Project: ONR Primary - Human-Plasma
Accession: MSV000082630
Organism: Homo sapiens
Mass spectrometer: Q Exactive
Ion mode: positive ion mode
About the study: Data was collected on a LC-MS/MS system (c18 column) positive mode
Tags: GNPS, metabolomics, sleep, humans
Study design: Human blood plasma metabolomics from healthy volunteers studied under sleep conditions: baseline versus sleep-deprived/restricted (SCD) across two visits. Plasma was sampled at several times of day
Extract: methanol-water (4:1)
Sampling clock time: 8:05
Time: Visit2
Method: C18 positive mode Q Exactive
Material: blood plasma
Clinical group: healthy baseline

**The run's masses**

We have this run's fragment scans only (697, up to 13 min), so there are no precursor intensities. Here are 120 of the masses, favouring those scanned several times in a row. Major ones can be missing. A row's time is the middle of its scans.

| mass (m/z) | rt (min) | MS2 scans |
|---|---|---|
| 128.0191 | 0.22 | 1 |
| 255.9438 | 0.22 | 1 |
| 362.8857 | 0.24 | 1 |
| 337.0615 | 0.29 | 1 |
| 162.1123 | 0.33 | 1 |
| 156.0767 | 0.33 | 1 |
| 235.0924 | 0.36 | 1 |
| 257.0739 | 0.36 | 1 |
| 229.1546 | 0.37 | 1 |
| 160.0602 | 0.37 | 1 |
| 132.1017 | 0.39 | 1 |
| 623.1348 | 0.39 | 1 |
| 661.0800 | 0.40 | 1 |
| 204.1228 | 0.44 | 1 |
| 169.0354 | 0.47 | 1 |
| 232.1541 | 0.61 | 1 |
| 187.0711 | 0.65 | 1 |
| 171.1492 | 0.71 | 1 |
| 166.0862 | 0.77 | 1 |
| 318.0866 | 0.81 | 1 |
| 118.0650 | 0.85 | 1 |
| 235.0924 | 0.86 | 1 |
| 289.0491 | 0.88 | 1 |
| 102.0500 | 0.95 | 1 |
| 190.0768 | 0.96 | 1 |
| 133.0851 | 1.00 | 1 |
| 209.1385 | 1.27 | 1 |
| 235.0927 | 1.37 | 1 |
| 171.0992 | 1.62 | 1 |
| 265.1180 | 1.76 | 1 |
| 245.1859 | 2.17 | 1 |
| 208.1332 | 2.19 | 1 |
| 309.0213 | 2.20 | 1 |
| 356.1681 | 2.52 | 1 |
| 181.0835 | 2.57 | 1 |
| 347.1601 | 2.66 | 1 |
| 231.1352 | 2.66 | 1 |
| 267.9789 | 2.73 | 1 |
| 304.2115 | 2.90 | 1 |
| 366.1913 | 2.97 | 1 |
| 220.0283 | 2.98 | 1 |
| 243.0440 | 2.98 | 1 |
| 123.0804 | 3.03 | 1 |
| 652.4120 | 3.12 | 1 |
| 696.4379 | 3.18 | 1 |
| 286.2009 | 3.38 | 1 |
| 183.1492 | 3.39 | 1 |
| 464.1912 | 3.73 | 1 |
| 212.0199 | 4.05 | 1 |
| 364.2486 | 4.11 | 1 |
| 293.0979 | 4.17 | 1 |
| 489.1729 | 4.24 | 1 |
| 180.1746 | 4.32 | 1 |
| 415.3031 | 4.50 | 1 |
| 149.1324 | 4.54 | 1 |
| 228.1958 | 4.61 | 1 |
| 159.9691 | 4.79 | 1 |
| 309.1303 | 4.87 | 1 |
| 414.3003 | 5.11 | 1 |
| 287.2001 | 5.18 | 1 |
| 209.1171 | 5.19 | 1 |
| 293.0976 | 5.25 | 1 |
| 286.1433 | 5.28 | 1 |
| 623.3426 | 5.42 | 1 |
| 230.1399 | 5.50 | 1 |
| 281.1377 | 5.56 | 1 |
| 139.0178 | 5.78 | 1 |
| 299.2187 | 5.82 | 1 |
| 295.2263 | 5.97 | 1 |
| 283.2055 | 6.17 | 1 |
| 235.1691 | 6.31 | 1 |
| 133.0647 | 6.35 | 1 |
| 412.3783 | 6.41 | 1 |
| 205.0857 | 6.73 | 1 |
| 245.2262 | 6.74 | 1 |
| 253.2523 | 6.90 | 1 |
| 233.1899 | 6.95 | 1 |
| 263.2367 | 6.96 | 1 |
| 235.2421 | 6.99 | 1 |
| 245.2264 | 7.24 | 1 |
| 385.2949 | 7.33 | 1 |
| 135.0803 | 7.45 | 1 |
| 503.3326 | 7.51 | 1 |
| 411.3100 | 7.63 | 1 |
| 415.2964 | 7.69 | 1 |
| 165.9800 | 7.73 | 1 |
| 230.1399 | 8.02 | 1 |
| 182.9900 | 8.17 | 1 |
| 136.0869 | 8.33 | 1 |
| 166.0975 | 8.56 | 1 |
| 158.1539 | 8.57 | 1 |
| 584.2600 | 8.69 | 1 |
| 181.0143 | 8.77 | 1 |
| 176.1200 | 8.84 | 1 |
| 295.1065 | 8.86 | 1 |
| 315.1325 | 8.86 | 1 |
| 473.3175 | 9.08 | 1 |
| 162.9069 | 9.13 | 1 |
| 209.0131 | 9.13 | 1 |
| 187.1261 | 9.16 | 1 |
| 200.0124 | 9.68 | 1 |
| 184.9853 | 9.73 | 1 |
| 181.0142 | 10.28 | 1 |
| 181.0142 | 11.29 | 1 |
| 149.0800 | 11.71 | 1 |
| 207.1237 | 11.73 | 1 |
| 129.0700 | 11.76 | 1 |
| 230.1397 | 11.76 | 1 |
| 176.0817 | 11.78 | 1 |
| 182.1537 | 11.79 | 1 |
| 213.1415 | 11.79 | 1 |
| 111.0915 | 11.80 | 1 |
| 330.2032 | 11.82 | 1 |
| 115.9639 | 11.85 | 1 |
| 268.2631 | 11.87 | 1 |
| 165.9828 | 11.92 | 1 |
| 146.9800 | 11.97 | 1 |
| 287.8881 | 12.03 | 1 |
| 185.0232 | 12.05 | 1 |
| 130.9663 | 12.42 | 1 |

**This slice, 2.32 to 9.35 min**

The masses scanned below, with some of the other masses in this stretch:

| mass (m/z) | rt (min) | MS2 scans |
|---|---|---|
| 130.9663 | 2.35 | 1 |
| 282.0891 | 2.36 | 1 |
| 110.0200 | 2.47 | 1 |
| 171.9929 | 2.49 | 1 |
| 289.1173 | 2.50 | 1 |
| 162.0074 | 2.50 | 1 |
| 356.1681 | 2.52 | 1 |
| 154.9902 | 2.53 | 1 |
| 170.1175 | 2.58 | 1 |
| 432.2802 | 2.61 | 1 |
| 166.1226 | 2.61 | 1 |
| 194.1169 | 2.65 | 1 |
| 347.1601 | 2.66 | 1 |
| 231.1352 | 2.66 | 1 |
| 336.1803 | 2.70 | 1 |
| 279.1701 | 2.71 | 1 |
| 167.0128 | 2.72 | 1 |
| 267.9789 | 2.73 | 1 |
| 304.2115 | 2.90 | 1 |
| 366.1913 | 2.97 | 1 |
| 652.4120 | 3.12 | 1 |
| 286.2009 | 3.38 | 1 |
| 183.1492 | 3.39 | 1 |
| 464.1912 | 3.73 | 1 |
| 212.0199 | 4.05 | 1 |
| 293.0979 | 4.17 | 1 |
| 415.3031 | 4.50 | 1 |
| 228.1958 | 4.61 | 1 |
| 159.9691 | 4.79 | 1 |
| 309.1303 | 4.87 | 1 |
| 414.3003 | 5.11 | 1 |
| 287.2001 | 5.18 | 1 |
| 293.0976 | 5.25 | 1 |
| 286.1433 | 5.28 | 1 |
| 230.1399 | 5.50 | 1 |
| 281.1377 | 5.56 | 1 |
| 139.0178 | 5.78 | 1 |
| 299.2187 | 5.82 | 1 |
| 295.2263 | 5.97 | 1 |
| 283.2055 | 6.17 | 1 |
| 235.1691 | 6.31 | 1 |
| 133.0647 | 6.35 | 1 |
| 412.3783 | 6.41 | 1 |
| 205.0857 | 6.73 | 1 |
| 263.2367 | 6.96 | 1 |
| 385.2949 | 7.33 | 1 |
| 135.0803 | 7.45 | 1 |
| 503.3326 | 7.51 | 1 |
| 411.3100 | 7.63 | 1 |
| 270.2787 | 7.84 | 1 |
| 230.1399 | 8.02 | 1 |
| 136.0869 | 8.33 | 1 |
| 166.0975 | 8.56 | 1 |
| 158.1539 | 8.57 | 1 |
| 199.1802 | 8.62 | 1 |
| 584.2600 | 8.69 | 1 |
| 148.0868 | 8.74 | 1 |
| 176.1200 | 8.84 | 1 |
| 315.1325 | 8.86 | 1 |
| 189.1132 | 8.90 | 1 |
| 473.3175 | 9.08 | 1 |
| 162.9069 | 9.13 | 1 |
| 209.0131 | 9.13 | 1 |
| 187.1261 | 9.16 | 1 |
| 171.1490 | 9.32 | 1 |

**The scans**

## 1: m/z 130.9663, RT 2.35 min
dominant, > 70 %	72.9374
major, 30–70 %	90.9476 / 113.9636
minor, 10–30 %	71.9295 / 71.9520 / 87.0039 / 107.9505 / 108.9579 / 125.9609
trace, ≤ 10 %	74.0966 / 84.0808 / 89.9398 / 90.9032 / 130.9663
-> Likely inorganic or metal-containing ion. Confidence 0.80.

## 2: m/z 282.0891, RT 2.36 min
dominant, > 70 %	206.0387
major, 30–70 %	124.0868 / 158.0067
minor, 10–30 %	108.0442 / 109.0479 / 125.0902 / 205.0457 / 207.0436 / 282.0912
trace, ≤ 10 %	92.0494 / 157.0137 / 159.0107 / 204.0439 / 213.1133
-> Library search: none. No formula scored well. By mass alone: 124.0868 C6H10N3+, 108.0442 C6H6NO+, 92.0494 C6H6N+.

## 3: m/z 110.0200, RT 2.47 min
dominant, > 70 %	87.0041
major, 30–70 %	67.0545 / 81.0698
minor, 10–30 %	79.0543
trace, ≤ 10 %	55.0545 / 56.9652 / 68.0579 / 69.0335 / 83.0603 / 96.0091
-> Likely inorganic or metal-containing ion. This scan alone may not settle the call. Confidence 0.90.

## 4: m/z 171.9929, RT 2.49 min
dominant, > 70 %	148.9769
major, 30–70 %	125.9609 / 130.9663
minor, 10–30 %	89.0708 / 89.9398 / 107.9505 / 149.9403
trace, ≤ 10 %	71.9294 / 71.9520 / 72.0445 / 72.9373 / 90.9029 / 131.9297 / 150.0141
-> Likely inorganic or metal-containing ion. Confidence 0.80.

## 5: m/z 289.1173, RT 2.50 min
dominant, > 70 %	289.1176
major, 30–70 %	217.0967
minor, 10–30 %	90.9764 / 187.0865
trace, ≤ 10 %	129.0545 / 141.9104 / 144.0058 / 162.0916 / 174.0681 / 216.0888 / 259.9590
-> Best ion formula, uncertain: C15H17N2O4+. This scan alone may not settle the call. Confidence 0.88.
Peak assignments: m/z 129.0545 C6H9O3+; m/z 162.0916 C10H12NO+; m/z 174.0681 C11H10O2+•; m/z 187.0865 C11H11N2O+; m/z 216.0888 C12H12N2O2+•; m/z 217.0967 C12H13N2O2+ (C3H4O2 lost); m/z 289.1176 C15H17N2O4+ precursor

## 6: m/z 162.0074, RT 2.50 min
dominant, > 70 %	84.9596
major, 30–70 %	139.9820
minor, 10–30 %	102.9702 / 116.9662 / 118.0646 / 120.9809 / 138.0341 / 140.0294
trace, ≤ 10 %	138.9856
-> Likely inorganic or metal-containing ion. Confidence 0.80.

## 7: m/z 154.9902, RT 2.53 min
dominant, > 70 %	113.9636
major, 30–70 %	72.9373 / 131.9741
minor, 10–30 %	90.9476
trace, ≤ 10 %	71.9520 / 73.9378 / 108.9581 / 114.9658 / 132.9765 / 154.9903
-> Likely inorganic or metal-containing ion. Confidence 0.80.

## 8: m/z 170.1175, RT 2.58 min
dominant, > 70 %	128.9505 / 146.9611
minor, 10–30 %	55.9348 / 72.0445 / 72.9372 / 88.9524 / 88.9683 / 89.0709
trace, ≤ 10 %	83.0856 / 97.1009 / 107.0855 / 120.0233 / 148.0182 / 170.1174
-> Ion formula C9H16NO2+; adduct and structure open. Some main peaks are unassigned, so the spectrum may be mixed.

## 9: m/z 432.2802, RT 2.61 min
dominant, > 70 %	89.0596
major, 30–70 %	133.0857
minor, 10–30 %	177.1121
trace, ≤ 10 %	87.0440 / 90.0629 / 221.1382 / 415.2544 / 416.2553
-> [M+NH4]+ of C18H38O10, probably Nonaethylene glycol, OCCOCCOCCOCCOCCOCCOCCOCCOCCO. Confidence 0.88. Class: Organooxygen compounds.
Structure candidates for C18H38O10 [M+NH4]+, most likely first: Nonaethylene glycol, OCCOCCOCCOCCOCCOCCOCCOCCOCCO: 0.88; something else: 0.12
Peak assignments: m/z 87.0440 C4H7O2+; m/z 89.0596 C4H9O2+ from *CCOCCO; m/z 133.0857 C6H13O3+ from *CCOCCOCCO; m/z 177.1121 C8H17O4+ from *CCOCCOCCOCCO; m/z 415.2544 C18H39O10+ (NH3 lost)

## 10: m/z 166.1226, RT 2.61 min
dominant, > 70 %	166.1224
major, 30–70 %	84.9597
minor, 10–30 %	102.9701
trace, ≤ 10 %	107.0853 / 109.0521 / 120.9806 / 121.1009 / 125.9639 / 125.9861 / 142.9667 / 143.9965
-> Best ion formula, uncertain: C10H16NO+.

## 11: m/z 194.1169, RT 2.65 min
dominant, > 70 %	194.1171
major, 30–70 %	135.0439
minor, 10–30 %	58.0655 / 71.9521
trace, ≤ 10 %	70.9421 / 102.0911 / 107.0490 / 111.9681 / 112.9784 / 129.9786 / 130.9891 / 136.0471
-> C11H16NO2+; most likely C11H16NO2 as [M]+. No structure assigned. Confidence 0.81.
Structure candidates for C11H16NO2 [M]+, most likely first: (4-carboxyphenyl)methyl-trimethylazanium, C[N+](C)(C)Cc1ccc(C(=O)O)cc1: 0.48; (3-carboxyphenyl)methyl-trimethylazanium, C[N+](C)(C)Cc1cccc(C(=O)O)c1: 0.03; something else: 0.49
Peak assignments: m/z 58.0655 C3H8N+; m/z 107.0490 C7H7O+ (C4H9NO lost); m/z 135.0439 C8H7O2+ (C3H9N lost); m/z 194.1171 C11H16NO2+ precursor

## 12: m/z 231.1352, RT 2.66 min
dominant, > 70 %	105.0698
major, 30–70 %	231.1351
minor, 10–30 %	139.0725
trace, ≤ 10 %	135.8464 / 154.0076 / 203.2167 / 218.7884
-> C11H15N6+; most likely C11H14N6 as [M+H]+. No structure assigned. This scan alone may not settle the call. Confidence 0.75.
Structure candidates for C11H14N6 [M+H]+, most likely first: 2-N-[(2-methylphenyl)methyl]-1,3,5-triazine-2,4,6-triamine, Cc1ccccc1CNc1nc(N)nc(N)n1: 0.36; 2-N-[(4-methylphenyl)methyl]-1,3,5-triazine-2,4,6-triamine, Cc1ccc(CNc2nc(N)nc(N)n2)cc1: 0.03; something else: 0.61

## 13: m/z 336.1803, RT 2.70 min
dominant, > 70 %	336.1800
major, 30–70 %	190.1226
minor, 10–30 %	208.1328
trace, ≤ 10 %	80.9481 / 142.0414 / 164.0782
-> Best ion formula, uncertain: C18H26NO5+. Confidence 0.54.
Peak assignments: m/z 142.0414 C10H6O+•; m/z 190.1226 C12H16NO+; m/z 208.1328 C12H18NO2+; m/z 336.1800 C18H26NO5+ precursor

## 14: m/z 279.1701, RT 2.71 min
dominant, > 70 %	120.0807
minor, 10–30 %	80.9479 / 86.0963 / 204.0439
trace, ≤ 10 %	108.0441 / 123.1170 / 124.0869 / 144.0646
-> [M+H]+ of C15H22N2O3; a weak lead is H-Leu-Phe-OH, CC(C)CC(N)C(=O)NC(Cc1ccccc1)C(=O)O or something close to it. Confidence 0.62. Class: Carboxylic acids and derivatives.
Structure candidates for C15H22N2O3 [M+H]+, most likely first: H-Leu-Phe-OH, CC(C)CC(N)C(=O)NC(Cc1ccccc1)C(=O)O: 0.10; H-Phe-Leu-OH, CC(C)CC(NC(=O)C(N)Cc1ccccc1)C(=O)O: 0.06; H-Ile-Phe, CCC(C)C(N)C(=O)NC(Cc1ccccc1)C(=O)O: 0.05; something else: 0.79
Peak assignments: m/z 86.0963 C5H12N+; m/z 120.0807 C8H10N+; m/z 144.0646 C6H10NO3+

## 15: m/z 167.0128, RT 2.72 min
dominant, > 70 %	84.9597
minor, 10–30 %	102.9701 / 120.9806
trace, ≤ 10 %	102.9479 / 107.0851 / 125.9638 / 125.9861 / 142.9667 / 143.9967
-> Likely inorganic or metal-containing ion. Confidence 0.80.

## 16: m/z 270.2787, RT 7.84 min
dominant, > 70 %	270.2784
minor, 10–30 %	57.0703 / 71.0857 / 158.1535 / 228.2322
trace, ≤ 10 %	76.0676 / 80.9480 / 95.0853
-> C17H36NO+; most likely C17H35NO as [M+H]+. No structure assigned. Confidence 0.91.
Structure candidates for C17H35NO [M+H]+, most likely first: N,N-bis(2-ethylhexyl)formamide, CCCCC(CC)CN(C=O)CC(CC)CCCC: 0.28; N,N-dioctylformamide, CCCCCCCCN(C=O)CCCCCCCC: 0.06; N-octylnonanamide, CCCCCCCCNC(=O)CCCCCCCC: 0.04; something else: 0.62
Peak assignments: m/z 57.0703 C4H9+; m/z 71.0857 C5H11+; m/z 95.0853 C7H11+; m/z 158.1535 C9H20NO+; m/z 228.2322 C14H30NO+ (C3H6 lost); m/z 270.2784 C17H36NO+ precursor

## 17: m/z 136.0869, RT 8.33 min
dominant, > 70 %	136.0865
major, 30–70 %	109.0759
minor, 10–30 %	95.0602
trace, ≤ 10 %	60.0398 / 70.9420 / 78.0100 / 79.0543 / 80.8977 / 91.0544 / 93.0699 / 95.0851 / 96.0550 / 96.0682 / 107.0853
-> Ion formula C7H10N3+; adduct and structure open. Confidence 1.00.
Peak assignments: m/z 79.0543 C6H7+ (CH3N3 lost); m/z 95.0602 C5H7N2+ (C2H3N lost); m/z 96.0550 C4H6N3+ (C3H4 lost); m/z 109.0759 C6H9N2+ (HCN lost); m/z 136.0865 C7H10N3+ precursor

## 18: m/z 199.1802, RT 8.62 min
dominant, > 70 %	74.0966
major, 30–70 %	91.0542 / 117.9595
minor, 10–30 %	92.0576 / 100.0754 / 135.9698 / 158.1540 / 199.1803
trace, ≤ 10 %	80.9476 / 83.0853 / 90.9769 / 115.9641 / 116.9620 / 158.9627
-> C11H23N2O+; most likely C11H22N2O as [M+H]+. No structure assigned. Confidence 0.95.
Structure candidates for C11H22N2O [M+H]+, most likely first: 3-cyclohexyl-1,1-diethylurea, CCN(CC)C(=O)NC1CCCCC1: 0.38; something else: 0.62
Peak assignments: m/z 74.0966 C4H12N+; m/z 83.0853 C6H11+; m/z 91.0542 C7H7+; m/z 100.0754 C5H10NO+ (C6H13N lost); m/z 158.1540 C9H20NO+ (C2H3N lost); m/z 199.1803 C11H23N2O+ precursor

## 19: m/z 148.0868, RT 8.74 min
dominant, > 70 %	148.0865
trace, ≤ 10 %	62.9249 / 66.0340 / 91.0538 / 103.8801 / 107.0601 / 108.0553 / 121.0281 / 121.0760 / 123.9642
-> Ion formula C8H10N3+; adduct and structure open. Confidence 1.00.
Peak assignments: m/z 66.0340 C4H4N+ (C4H6N2 lost); m/z 91.0538 C7H7+ (CH3N3 lost); m/z 107.0601 C6H7N2+ (C2H3N lost); m/z 108.0553 C5H6N3+ (C3H4 lost); m/z 121.0760 C7H9N2+ (HCN lost); m/z 148.0865 C8H10N3+ precursor

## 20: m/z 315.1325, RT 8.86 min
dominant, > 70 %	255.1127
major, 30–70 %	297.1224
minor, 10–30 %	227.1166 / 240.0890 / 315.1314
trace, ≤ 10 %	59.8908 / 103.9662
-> C17H19N2O4+; most likely C17H18N2O4 as [M+H]+. No structure assigned. Confidence 0.95.
Peak assignments: m/z 240.0890 C14H12N2O2+•; m/z 255.1127 C15H15N2O2+ (C2H4O2 lost); m/z 297.1224 C17H17N2O3+ (H2O lost); m/z 315.1314 C17H19N2O4+ precursor

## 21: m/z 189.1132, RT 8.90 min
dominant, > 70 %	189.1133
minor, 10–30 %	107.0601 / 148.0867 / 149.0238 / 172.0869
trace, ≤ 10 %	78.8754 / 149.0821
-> Ion formula C10H13N4+; adduct and structure open. Confidence 0.92.
Peak assignments: m/z 107.0601 C6H7N2+ (C4H6N2 lost); m/z 148.0867 C8H10N3+ (C2H3N lost); m/z 149.0821 C7H9N4+ (C3H4 lost); m/z 172.0869 C10H10N3+ (NH3 lost); m/z 189.1133 C10H13N4+ precursor

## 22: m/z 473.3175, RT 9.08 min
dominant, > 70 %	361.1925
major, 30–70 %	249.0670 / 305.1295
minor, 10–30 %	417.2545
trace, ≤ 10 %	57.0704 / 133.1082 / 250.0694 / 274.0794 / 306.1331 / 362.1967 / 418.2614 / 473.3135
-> C29H46O3P+; most likely C29H45O3P as [M+H]+. No structure assigned. Confidence 0.94. Class: Benzene and substituted derivatives.
Structure candidates for C29H45O3P [M+H]+, most likely first: CC(C)(C)c1ccc(OP(C)(=O)Oc2ccc(C(C)(C)C)cc2C(C)(C)C)c(C(C)(C)C)c1: 0.25; bis(2,4-ditert-butylphenyl) methyl phosphite, COP(Oc1ccc(C(C)(C)C)cc1C(C)(C)C)Oc1ccc(C(C)(C)C)cc1C(C)(C)C: 0.14; Cc1cc(C(C)(C)C)c(OP(O)Oc2ccc(C(C)(C)C)cc2C(C)(C)C)c(C(C)(C)C)c1: 0.11; something else: 0.50
Peak assignments: m/z 57.0704 C4H9+; m/z 249.0670 C13H14O3P+; m/z 305.1295 C17H22O3P+; m/z 361.1925 C21H30O3P+; m/z 417.2545 C25H38O3P+ (C4H8 lost); m/z 473.3135 C29H46O3P+ precursor

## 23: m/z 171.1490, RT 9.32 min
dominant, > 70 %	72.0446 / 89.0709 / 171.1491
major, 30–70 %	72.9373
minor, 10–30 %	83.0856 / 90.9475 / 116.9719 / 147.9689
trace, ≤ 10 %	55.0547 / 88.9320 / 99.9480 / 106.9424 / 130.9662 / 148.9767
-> C9H19N2O+; most likely C9H18N2O as [M+H]+. No structure assigned. Confidence 0.98.
Structure candidates for C9H18N2O [M+H]+, most likely first: 3-Cyclohexyl-1,1-dimethylurea, CN(C)C(=O)NC1CCCCC1: 0.42; something else: 0.58
Peak assignments: m/z 55.0547 C4H7+; m/z 72.0446 C3H6NO+ (C6H13N lost); m/z 83.0856 C6H11+ (C3H8N2O lost); m/z 89.0709 C3H9N2O+ (C6H10 lost); m/z 171.1491 C9H19N2O+ precursor

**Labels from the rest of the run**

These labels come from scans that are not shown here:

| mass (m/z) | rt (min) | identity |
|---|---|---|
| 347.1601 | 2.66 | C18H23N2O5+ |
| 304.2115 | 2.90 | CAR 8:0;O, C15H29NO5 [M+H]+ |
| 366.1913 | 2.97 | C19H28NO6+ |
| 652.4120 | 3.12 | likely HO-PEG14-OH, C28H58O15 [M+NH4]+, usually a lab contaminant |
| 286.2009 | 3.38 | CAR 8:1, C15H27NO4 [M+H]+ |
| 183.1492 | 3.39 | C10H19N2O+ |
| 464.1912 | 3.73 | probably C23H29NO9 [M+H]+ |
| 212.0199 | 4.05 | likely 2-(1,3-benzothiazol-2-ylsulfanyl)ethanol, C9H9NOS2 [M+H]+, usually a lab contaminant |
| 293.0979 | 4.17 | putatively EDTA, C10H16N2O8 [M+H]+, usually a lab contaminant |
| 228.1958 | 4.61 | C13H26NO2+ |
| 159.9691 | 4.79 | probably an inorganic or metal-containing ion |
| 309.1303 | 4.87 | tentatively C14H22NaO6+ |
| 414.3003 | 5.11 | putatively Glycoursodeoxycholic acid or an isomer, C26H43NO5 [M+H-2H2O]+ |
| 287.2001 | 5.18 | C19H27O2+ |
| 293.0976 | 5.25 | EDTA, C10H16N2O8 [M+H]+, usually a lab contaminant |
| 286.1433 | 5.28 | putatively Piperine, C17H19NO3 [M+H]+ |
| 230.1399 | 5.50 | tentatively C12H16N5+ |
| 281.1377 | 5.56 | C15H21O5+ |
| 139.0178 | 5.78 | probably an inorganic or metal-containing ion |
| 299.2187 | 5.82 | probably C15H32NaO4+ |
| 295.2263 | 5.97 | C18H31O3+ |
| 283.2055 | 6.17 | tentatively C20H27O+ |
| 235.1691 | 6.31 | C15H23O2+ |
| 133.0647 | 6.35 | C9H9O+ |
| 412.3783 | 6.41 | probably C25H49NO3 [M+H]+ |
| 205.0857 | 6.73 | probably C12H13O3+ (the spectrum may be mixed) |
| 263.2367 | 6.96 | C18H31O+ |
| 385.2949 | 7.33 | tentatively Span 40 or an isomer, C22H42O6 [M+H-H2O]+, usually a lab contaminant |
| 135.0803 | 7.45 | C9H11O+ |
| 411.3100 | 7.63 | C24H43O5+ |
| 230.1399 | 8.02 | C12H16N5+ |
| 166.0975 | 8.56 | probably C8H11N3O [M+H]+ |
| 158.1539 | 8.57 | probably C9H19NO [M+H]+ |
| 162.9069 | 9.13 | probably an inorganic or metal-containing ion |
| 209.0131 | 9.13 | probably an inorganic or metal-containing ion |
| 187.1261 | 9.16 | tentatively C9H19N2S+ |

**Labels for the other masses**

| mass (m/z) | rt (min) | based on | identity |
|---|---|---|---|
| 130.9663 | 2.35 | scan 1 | probably an inorganic or metal-containing ion |
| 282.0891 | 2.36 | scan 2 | unknown |
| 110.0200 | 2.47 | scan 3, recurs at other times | probably an inorganic or metal-containing ion (perhaps background, or a peak's tail) |
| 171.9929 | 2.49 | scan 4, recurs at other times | probably an inorganic or metal-containing ion (perhaps background, or a peak's tail) |
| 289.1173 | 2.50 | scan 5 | tentatively C15H17N2O4+ |
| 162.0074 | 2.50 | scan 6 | probably an inorganic or metal-containing ion |
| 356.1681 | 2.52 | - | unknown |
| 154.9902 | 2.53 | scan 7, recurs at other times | probably an inorganic or metal-containing ion (perhaps background, or a peak's tail) |
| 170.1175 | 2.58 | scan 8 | probably C9H16NO2+ (the spectrum may be mixed) |
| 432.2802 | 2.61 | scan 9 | likely Nonaethylene glycol, C18H38O10 [M+NH4]+, usually a lab contaminant |
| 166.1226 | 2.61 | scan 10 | tentatively C10H16NO+ |
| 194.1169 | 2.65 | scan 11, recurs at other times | probably C11H16NO2 [M]+ (perhaps background, or a peak's tail) |
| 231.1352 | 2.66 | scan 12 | probably C11H14N6 [M+H]+ |
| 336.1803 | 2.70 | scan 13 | tentatively C18H26NO5+ |
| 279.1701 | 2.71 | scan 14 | tentatively H-Leu-Phe-OH or an isomer, C15H22N2O3 [M+H]+ |
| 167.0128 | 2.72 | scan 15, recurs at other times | probably an inorganic or metal-containing ion (perhaps background, or a peak's tail) |
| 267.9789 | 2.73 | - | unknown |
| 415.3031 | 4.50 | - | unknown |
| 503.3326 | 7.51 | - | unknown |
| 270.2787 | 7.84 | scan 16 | probably C17H35NO [M+H]+ |
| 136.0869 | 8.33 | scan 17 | C7H10N3+ |
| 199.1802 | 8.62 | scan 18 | probably C11H22N2O [M+H]+ |
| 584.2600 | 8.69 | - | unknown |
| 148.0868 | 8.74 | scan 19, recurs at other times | C8H10N3+ (perhaps background, or a peak's tail) |
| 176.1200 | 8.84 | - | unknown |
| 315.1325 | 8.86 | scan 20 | probably C17H18N2O4 [M+H]+ |
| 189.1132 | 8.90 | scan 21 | C10H13N4+ |
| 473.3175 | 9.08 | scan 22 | probably C29H45O3P [M+H]+ |
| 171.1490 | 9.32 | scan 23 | probably C9H18N2O [M+H]+ |